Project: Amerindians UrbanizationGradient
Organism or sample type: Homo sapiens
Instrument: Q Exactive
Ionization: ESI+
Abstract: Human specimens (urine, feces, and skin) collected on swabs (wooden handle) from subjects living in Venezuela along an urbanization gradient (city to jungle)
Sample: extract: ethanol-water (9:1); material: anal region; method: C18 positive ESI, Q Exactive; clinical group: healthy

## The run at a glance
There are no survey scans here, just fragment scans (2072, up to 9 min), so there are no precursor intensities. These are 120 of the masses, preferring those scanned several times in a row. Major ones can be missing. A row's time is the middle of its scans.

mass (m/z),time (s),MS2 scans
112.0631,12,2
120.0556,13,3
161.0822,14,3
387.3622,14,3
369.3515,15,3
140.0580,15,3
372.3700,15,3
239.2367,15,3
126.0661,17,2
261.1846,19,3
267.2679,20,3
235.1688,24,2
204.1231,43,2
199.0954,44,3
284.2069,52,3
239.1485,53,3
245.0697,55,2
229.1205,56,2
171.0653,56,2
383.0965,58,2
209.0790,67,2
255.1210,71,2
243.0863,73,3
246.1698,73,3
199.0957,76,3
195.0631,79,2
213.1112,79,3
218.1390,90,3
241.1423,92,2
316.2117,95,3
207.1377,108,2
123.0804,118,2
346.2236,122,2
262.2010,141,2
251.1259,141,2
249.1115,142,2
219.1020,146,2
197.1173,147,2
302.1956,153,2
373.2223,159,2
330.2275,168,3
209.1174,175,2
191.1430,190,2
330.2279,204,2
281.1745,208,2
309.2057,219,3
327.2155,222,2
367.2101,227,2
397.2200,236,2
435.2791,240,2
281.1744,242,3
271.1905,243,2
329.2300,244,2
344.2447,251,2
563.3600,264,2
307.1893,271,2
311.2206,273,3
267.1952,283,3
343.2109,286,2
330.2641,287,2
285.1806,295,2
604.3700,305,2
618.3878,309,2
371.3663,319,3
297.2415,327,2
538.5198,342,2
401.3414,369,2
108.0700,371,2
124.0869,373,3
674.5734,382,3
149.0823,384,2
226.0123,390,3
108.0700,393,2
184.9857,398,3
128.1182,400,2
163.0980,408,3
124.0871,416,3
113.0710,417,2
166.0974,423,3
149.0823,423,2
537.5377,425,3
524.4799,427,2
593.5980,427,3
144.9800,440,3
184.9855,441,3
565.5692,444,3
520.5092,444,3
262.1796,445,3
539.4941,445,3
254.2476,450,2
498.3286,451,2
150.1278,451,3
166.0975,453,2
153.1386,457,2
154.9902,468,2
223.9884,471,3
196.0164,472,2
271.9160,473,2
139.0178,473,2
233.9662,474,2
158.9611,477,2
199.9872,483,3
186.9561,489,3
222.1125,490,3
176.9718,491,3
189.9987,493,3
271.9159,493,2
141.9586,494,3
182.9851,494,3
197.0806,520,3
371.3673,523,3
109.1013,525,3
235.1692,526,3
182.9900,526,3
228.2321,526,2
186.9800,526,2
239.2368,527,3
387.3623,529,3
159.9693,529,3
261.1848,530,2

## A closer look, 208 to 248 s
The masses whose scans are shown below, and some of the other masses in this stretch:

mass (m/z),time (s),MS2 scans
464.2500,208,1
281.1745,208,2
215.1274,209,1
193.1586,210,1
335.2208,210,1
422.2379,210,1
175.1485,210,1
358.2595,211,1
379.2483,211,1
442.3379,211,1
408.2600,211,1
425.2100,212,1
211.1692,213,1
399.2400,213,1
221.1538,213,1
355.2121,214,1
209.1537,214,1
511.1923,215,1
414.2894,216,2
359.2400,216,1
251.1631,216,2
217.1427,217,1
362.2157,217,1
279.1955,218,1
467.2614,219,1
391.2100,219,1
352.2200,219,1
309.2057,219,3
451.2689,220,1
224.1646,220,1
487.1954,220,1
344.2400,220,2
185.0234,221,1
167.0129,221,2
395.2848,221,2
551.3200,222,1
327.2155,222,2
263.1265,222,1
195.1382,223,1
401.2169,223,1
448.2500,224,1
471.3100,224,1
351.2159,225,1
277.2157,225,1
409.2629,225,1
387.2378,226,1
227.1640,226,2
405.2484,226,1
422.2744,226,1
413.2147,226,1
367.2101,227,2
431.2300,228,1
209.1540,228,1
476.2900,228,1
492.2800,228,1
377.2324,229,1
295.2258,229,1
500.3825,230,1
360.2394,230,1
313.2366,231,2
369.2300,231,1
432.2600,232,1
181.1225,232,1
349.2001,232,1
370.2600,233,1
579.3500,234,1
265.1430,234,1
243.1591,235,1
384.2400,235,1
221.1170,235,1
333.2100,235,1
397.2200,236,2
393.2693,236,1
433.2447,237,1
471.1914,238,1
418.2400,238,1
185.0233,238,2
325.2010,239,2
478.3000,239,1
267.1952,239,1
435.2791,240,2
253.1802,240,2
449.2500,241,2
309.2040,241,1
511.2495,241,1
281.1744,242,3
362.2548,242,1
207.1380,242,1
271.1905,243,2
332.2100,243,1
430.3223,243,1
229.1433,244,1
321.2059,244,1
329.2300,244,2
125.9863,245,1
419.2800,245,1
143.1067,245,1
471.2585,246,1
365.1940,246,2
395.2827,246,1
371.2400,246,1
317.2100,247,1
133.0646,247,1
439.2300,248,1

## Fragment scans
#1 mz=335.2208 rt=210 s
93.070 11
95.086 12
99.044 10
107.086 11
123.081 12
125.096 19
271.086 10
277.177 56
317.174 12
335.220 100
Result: The ion is C20H31O4+. This scan alone may not settle the call. (p = 0.98).
Assigned peaks: 93.070 C7H9+; 95.086 C7H11+; 99.044 C5H7O2+; 107.086 C8H11+; 335.220 C20H31O4+ (precursor)

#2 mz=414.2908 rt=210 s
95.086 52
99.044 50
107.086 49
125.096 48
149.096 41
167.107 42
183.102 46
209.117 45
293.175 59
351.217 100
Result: Low-mass fragments fit 107.086 C8H11+, 95.086 C7H11+.

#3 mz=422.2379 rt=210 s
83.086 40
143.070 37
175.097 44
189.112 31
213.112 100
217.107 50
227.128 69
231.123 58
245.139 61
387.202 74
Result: Ion formula probably C19H36NO9+.
Assigned peaks: 83.086 C6H11+; 143.070 C7H11O3+; 175.097 C8H15O4+; 189.112 C9H17O4+; 213.112 C11H17O4+; 217.107 C10H17O5+; 227.128 C12H19O4+; 231.123 C11H19O5+; 245.139 C12H21O5+; 387.202 C19H31O8+

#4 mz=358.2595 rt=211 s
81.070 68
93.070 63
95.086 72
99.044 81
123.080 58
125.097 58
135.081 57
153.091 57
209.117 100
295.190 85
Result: Ion formula probably C19H36NO5+. (p = 0.55).
Assigned peaks: 81.070 C6H9+; 93.070 C7H9+; 95.086 C7H11+; 99.044 C5H7O2+; 135.081 C9H11O+; 153.091 C9H13O2+; 295.190 C17H27O4+

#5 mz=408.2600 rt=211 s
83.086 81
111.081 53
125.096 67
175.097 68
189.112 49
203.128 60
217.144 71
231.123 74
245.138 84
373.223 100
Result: Ion C19H38NO8+, likely [M+NH4]+ of C19H34O8; structure open. (p = 0.99).
Assigned peaks: 83.086 C6H11+; 111.081 C7H11O+; 175.097 C8H15O4+; 189.112 C9H17O4+; 203.128 C10H19O4+; 217.144 C11H21O4+; 231.123 C11H19O5+; 245.138 C12H21O5+; 373.223 C19H33O7+

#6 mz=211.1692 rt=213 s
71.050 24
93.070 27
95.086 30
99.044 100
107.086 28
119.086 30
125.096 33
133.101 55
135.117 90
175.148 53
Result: Ion C13H23O2+, likely [M+H]+ of C13H22O2; structure open. (p = 0.96).
Assigned peaks: 71.050 C4H7O+; 93.070 C7H9+; 95.086 C7H11+; 99.044 C5H7O2+; 107.086 C8H11+; 135.117 C10H15+; 175.148 C13H19+

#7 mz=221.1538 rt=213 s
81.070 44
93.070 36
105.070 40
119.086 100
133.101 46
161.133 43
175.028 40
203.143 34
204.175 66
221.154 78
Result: The ion is C14H21O2+. (p = 1.00).
Assigned peaks: 81.070 C6H9+; 93.070 C7H9+; 105.070 C8H9+; 119.086 C9H11+; 161.133 C12H17+; 203.143 C14H19O+; 221.154 C14H21O2+ (precursor)

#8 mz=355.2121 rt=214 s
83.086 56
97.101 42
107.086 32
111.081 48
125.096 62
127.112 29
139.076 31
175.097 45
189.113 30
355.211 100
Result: Comes out with scan 5, and the two masses fit one molecule, C19H34O8, as [M+NH4]+ there and [M+H-2H2O]+ here. The ion is then C19H31O6+.
Assigned peaks: 83.086 C6H11+; 97.101 C7H13+; 107.086 C8H11+; 111.081 C7H11O+; 127.112 C8H15O+; 139.076 C8H11O2+; 175.097 C8H15O4+; 189.113 C9H17O4+; 355.211 C19H31O6+ (precursor)

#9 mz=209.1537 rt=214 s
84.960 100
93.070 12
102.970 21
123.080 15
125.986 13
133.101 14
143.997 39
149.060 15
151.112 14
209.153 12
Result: Ion C13H21O2+, likely [M+H]+ of C13H20O2; structure open. Much of the strong signal is not assigned to this ion.

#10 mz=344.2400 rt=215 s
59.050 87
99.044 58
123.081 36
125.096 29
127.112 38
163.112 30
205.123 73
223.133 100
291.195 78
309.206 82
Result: Low-mass fragments fit 59.050 C3H7O+.

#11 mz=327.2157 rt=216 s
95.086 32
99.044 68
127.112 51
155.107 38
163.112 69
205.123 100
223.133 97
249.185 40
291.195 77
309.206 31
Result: The ion is C18H31O5+. (p = 0.96).
Assigned peaks: 95.086 C7H11+; 99.044 C5H7O2+; 127.112 C8H15O+; 155.107 C9H15O2+; 163.112 C11H15O+; 223.133 C13H19O3+; 249.185 C16H25O2+; 291.195 C18H27O3+; 309.206 C18H29O4+

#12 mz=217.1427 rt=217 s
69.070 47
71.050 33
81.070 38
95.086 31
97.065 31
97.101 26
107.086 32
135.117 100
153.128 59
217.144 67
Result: The ion is C11H21O4+. (p = 1.00).
Assigned peaks: 69.070 C5H9+; 71.050 C4H7O+; 81.070 C6H9+; 95.086 C7H11+; 97.065 C6H9O+; 97.101 C7H13+; 107.086 C8H11+; 135.117 C10H15+; 153.128 C10H17O+; 217.144 C11H21O4+ (precursor)

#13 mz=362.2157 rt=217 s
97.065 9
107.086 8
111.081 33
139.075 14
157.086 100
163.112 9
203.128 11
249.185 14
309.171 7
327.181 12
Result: Ion C17H32NO7+, likely [M+NH4]+ of C17H28O7; structure open. (p = 0.97).
Chance of each structure for C17H28O7 [M+NH4]+: Monic acid A, CC(=CC(=O)O)CC1OCC(CC2OC2C(C)C(C)O)C(O)C1O (28%); other (72%)
Assigned peaks: 97.065 C6H9O+; 107.086 C8H11+; 111.081 C7H11O+; 139.075 C8H11O2+; 157.086 C8H13O3+; 163.112 C11H15O+; 203.128 C10H19O4+; 249.185 C16H25O2+; 309.171 C17H25O5+; 327.181 C17H27O6+

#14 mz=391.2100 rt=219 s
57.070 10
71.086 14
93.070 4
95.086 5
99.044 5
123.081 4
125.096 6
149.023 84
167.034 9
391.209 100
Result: Ion formula probably C20H32NaO6+. (p = 0.67).
Assigned peaks: 57.070 C4H9+; 71.086 C5H11+; 93.070 C7H9+; 95.086 C7H11+; 99.044 C5H7O2+; 149.023 C8H5O3+; 167.034 C8H7O4+; 391.209 C20H32NaO6+ (precursor)

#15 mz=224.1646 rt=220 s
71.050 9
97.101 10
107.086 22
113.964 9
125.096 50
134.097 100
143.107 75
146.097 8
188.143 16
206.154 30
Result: The ion is C13H22NO2+. (p = 1.00).
Assigned peaks: 71.050 C4H7O+; 97.101 C7H13+; 107.086 C8H11+; 134.097 C9H12N+; 143.107 C8H15O2+; 146.097 C10H12N+; 188.143 C13H18N+; 206.154 C13H20NO+

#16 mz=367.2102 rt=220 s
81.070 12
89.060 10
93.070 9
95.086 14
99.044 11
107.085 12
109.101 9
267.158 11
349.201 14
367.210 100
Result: Ion C20H31O6+, likely [M+H]+ of C20H30O6; structure open. This scan alone may not settle the call. (p = 0.76).
Assigned peaks: 81.070 C6H9+; 89.060 C4H9O2+; 93.070 C7H9+; 95.086 C7H11+; 99.044 C5H7O2+; 107.085 C8H11+; 109.101 C8H13+; 349.201 C20H29O5+; 367.210 C20H31O6+ (precursor)

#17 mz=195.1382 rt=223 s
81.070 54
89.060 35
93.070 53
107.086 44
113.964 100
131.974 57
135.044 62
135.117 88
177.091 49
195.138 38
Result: Ion C12H19O2+, likely [M+H]+ of C12H18O2; structure open. (p = 0.91).
Assigned peaks: 81.070 C6H9+; 93.070 C7H9+; 107.086 C8H11+; 135.117 C10H15+; 195.138 C12H19O2+ (precursor)

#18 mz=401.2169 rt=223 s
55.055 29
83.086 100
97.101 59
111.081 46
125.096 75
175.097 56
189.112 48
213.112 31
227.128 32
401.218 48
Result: Ion formula probably C20H33O8+. (p = 0.70).
Assigned peaks: 55.055 C4H7+; 83.086 C6H11+; 97.101 C7H13+; 111.081 C7H11O+; 175.097 C8H15O4+; 189.112 C9H17O4+; 213.112 C11H17O4+; 227.128 C12H19O4+; 401.218 C20H33O8+ (precursor)

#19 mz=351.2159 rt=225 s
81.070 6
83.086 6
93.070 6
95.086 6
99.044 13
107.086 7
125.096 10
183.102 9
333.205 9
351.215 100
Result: The ion is C20H31O5+. (p = 1.00).
Assigned peaks: 81.070 C6H9+; 83.086 C6H11+; 93.070 C7H9+; 95.086 C7H11+; 99.044 C5H7O2+; 107.086 C8H11+; 183.102 C10H15O3+; 333.205 C20H29O4+; 351.215 C20H31O5+ (precursor)

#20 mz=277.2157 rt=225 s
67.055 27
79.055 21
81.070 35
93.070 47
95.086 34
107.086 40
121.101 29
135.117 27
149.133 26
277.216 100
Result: The ion is C18H29O2+. (p = 1.00).
Assigned peaks: 67.055 C5H7+; 79.055 C6H7+; 81.070 C6H9+; 93.070 C7H9+; 95.086 C7H11+; 107.086 C8H11+; 135.117 C10H15+; 149.133 C11H17+; 277.216 C18H29O2+ (precursor)

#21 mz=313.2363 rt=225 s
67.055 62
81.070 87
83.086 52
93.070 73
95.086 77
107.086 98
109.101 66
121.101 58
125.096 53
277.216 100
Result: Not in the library, but it fragments like FA 18:3;O offset by +18.0106 = +H2O. Ion formula C18H33O4+. Suggests water added: a hydrated form, or a less dehydrated ion of the same compound. The link is tentative.
Assigned peaks: 67.055 C5H7+; 81.070 C6H9+; 83.086 C6H11+; 93.070 C7H9+; 95.086 C7H11+; 107.086 C8H11+; 109.101 C8H13+; 277.216 C18H29O2+

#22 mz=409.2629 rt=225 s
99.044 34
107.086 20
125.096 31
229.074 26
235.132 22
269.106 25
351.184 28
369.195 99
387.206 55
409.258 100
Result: Ion formula probably C19H38NO8+. The selected precursor is its M+1 isotope peak. (p = 0.56)

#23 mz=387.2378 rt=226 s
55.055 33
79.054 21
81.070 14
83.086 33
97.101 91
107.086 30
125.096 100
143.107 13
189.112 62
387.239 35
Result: The ion is C20H35O7+. (p = 1.00).
Assigned peaks: 55.055 C4H7+; 79.054 C6H7+; 81.070 C6H9+; 83.086 C6H11+; 97.101 C7H13+; 107.086 C8H11+; 143.107 C8H15O2+; 189.112 C9H17O4+; 387.239 C20H35O7+ (precursor)

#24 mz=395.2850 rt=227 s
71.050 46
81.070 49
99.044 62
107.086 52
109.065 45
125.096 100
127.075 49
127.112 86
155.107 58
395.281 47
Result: Low-mass fragments fit 155.107 C9H15O2+, 107.086 C8H11+, 81.070 C6H9+, 71.050 C4H7O+.

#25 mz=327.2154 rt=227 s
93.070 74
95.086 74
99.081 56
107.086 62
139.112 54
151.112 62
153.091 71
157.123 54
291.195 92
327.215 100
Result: The ion is C18H31O5+. (p = 0.99).
Assigned peaks: 93.070 C7H9+; 95.086 C7H11+; 99.081 C6H11O+; 107.086 C8H11+; 139.112 C9H15O+; 151.112 C10H15O+; 153.091 C9H13O2+; 157.123 C9H17O2+; 291.195 C18H27O3+; 327.215 C18H31O5+ (precursor)

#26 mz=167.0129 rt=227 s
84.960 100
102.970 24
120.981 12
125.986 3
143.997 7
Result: Reads as inorganic or metal-containing ion. (p = 0.80)

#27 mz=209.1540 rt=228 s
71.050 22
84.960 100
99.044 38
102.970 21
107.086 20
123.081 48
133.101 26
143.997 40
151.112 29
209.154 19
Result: Ion C13H21O2+, likely [M+H]+ of C13H20O2; structure open. (p = 0.81).
Chance of each structure for C13H20O2 [M+H]+: CC(=O)C=CC12OC1(C)CCCC2(C)C (10%); CC(=O)C=CC1C(C)=CC(O)CC1(C)C (6%); other (84%)
Assigned peaks: 71.050 C4H7O+; 99.044 C5H7O2+; 107.086 C8H11+; 151.112 C10H15O+; 209.154 C13H21O2+ (precursor)

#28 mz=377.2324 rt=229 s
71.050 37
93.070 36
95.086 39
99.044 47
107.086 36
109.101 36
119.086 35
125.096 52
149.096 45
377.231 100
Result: Ion formula probably C22H33O5+. (p = 0.84).
Assigned peaks: 71.050 C4H7O+; 93.070 C7H9+; 95.086 C7H11+; 99.044 C5H7O2+; 107.086 C8H11+; 109.101 C8H13+; 119.086 C9H11+; 149.096 C10H13O+; 377.231 C22H33O5+ (precursor)

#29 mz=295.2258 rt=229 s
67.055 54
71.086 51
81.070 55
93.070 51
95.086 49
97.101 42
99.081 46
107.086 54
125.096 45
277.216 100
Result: The ion is C18H31O3+. (p = 1.00).
Assigned peaks: 67.055 C5H7+; 71.086 C5H11+; 81.070 C6H9+; 93.070 C7H9+; 95.086 C7H11+; 97.101 C7H13+; 99.081 C6H11O+; 107.086 C8H11+; 277.216 C18H29O2+

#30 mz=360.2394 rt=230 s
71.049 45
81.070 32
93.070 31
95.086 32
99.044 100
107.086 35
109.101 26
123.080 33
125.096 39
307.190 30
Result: Ion C18H34NO6+, likely [M+NH4]+ of C18H30O6; structure open. (p = 0.98).
Assigned peaks: 71.049 C4H7O+; 81.070 C6H9+; 93.070 C7H9+; 95.086 C7H11+; 99.044 C5H7O2+; 107.086 C8H11+; 109.101 C8H13+; 307.190 C18H27O4+

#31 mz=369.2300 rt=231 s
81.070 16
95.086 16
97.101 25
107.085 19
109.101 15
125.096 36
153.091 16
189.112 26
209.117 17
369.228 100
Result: The ion is C20H33O6+. (p = 1.00).
Assigned peaks: 81.070 C6H9+; 95.086 C7H11+; 97.101 C7H13+; 107.085 C8H11+; 109.101 C8H13+; 153.091 C9H13O2+; 189.112 C9H17O4+; 209.117 C12H17O3+; 369.228 C20H33O6+ (precursor)

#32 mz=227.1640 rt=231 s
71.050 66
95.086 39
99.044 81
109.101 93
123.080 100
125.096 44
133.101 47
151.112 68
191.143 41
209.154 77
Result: Ion C13H23O3+, likely [M+H]+ of C13H22O3; structure open. (p = 0.94).
Chance of each structure for C13H22O3 [M+H]+: 6,6-dimethyl-2,5,10-undecanetrione, CC(=O)CCCC(C)(C)C(=O)CCC(C)=O (18%); other (82%)
Assigned peaks: 71.050 C4H7O+; 95.086 C7H11+; 99.044 C5H7O2+; 109.101 C8H13+; 151.112 C10H15O+; 191.143 C13H19O+; 209.154 C13H21O2+

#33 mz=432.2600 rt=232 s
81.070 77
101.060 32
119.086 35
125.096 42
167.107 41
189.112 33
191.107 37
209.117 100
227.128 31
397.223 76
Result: Ion C21H38NO8+, likely [M+NH4]+ of C21H34O8; structure open. (p = 0.99).
Assigned peaks: 81.070 C6H9+; 101.060 C5H9O2+; 119.086 C9H11+; 167.107 C10H15O2+; 189.112 C9H17O4+; 191.107 C12H15O2+; 209.117 C12H17O3+; 227.128 C12H19O4+; 397.223 C21H33O7+

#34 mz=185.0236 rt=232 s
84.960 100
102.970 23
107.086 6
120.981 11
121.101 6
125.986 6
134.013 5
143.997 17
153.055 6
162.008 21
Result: Probably not a sample metabolite as such: calcium adduct ion, CaC6H8N3Na+. (p = 0.73)

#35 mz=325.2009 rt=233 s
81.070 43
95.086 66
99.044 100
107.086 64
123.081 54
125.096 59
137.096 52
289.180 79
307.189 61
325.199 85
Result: The ion is C18H29O5+. (p = 1.00).
Assigned peaks: 81.070 C6H9+; 95.086 C7H11+; 99.044 C5H7O2+; 107.086 C8H11+; 137.096 C9H13O+; 289.180 C18H25O3+; 307.189 C18H27O4+; 325.199 C18H29O5+ (precursor)

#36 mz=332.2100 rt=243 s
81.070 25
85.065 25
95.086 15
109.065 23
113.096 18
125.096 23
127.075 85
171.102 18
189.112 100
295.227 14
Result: Low-mass fragments fit 95.086 C7H11+, 85.065 C5H9O+, 81.070 C6H9+.

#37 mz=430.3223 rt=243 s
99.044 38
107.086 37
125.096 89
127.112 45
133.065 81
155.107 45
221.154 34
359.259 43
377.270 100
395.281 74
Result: Low-mass fragments fit 155.107 C9H15O2+, 107.086 C8H11+.

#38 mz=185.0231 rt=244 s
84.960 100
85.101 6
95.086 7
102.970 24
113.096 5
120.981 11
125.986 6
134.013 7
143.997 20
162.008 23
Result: Probably not a sample metabolite as such: calcium adduct ion, CaC5H9N2O3+. (p = 0.93)

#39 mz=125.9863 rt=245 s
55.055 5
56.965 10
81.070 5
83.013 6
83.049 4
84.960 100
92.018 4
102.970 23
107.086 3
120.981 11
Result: Probably not a sample metabolite as such: calcium adduct ion, CaC3H4NO2+. (p = 0.65)

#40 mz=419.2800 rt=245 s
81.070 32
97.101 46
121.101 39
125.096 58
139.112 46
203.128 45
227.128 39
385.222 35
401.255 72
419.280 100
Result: Low-mass fragments fit 97.101 C7H13+, 81.070 C6H9+.

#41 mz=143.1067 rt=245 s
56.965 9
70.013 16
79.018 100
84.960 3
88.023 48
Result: The ion is C8H15O2+. Another ion of the same compound would help confirm this. Much of the strong signal is not assigned to this ion.

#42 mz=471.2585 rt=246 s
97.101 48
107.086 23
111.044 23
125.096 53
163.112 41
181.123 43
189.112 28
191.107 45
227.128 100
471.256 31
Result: Ion formula probably C24H39O9+. (p = 0.88).
Assigned peaks: 97.101 C7H13+; 107.086 C8H11+; 111.044 C6H7O2+; 163.112 C11H15O+; 181.123 C11H17O2+; 189.112 C9H17O4+; 191.107 C12H15O2+; 227.128 C12H19O4+; 471.256 C24H39O9+ (precursor)

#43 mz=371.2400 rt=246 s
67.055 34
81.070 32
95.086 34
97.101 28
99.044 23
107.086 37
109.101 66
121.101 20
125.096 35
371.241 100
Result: Ion C18H36NaO6+, likely [M+Na]+ of C18H36O6; structure open. Another ion of the same compound would help confirm this. (p = 0.87).
Assigned peaks: 67.055 C5H7+; 81.070 C6H9+; 95.086 C7H11+; 97.101 C7H13+; 99.044 C5H7O2+; 107.086 C8H11+; 109.101 C8H13+; 371.241 C18H36NaO6+ (precursor)

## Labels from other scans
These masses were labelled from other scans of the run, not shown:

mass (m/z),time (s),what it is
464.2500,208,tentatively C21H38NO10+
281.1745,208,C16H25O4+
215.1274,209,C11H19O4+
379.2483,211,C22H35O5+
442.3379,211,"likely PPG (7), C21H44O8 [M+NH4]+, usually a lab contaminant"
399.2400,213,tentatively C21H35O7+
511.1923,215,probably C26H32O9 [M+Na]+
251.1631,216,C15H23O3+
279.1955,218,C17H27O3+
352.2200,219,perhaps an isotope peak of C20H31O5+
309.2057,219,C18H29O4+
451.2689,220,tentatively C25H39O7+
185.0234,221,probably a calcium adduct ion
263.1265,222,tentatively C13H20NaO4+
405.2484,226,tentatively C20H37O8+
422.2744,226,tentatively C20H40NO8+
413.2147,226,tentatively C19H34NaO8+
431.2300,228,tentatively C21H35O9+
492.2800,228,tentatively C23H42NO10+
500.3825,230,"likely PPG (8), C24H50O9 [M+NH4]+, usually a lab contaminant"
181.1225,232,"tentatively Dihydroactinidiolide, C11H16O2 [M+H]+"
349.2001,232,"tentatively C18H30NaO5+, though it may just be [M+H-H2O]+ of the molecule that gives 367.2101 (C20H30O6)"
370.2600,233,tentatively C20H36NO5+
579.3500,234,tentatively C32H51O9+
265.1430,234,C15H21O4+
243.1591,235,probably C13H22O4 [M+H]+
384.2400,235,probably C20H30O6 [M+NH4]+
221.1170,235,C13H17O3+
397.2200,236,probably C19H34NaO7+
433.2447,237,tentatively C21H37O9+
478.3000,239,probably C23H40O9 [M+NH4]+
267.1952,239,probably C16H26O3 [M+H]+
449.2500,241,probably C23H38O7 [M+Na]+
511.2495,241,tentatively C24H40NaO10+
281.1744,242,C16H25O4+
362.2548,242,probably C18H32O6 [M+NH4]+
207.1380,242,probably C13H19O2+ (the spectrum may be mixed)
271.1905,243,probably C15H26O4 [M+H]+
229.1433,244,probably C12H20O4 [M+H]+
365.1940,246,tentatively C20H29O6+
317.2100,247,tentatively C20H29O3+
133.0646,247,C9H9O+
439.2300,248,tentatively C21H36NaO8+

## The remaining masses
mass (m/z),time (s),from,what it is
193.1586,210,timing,probably [M+H-H2O]+ of the molecule that gives 211.1692 (C13H22O2)
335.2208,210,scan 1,probably C20H31O4+
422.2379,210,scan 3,tentatively C19H36NO9+
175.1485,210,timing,probably [M+H-2H2O]+ of the molecule that gives 211.1692 (C13H22O2)
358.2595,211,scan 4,tentatively C19H36NO5+
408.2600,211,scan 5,probably C19H34O8 [M+NH4]+
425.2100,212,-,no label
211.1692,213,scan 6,probably C13H22O2 [M+H]+
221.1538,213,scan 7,C14H21O2+
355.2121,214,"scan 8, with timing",probably [M+H-2H2O]+ of the molecule that gives 408.2600 (C19H34O8)
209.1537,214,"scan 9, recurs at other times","probably C13H20O2 [M+H]+ (the spectrum may be mixed) (perhaps background, or a peak's tail)"
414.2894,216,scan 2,no label
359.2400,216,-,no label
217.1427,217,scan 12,C11H21O4+
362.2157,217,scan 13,probably C17H28O7 [M+NH4]+
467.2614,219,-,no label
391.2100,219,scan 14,tentatively C20H32NaO6+
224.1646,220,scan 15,C13H22NO2+
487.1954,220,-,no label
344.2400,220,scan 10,no label
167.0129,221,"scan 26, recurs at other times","probably an inorganic or metal-containing ion (perhaps background, or a peak's tail)"
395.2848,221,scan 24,no label
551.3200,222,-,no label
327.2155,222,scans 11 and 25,C18H31O5+
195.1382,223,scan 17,probably C12H18O2 [M+H]+
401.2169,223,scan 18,tentatively C20H33O8+
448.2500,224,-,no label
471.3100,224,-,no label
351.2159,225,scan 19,C20H31O5+
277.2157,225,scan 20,C18H29O2+
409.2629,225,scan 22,perhaps an isotope peak of C19H38NO8+
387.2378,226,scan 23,C20H35O7+
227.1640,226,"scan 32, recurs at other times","probably C13H22O3 [M+H]+ (perhaps background, or a peak's tail)"
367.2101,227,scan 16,probably C20H30O6 [M+H]+
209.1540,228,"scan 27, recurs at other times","probably C13H20O2 [M+H]+ (perhaps background, or a peak's tail)"
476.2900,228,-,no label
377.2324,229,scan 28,tentatively C22H33O5+
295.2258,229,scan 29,C18H31O3+
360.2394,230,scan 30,probably C18H30O6 [M+NH4]+
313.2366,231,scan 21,C18H33O4+
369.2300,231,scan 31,C20H33O6+
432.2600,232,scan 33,probably C21H34O8 [M+NH4]+
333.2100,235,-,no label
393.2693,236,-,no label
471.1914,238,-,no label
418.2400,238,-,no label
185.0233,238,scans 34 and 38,probably a calcium adduct ion
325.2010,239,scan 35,C18H29O5+
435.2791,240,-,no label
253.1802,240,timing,probably [M+H-H2O]+ of the molecule that gives 271.1905 (C15H26O4)
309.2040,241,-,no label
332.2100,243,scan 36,no label
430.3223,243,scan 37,no label
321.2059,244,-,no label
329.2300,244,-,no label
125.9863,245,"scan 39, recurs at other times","probably a calcium adduct ion (perhaps background, or a peak's tail)"
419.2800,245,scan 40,no label
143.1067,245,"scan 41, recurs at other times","probably C8H15O2+ (the spectrum may be mixed) (perhaps background, or a peak's tail)"
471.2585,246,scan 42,tentatively C24H39O9+
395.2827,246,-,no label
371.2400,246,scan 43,probably C18H36O6 [M+Na]+

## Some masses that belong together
- At 211 s, 2 masses probably come from one molecule, C19H34O8: 408.2600 [M+NH4]+ and 355.2121 [M+H-2H2O]+.
- At 213 s, 3 masses probably come from one molecule, C13H22O2: 211.1692 [M+H]+, 193.1586 [M+H-H2O]+ and 175.1485 [M+H-2H2O]+.
- At 243 s, 2 masses probably come from one molecule, C15H26O4: 271.1905 [M+H]+ and 253.1802 [M+H-H2O]+.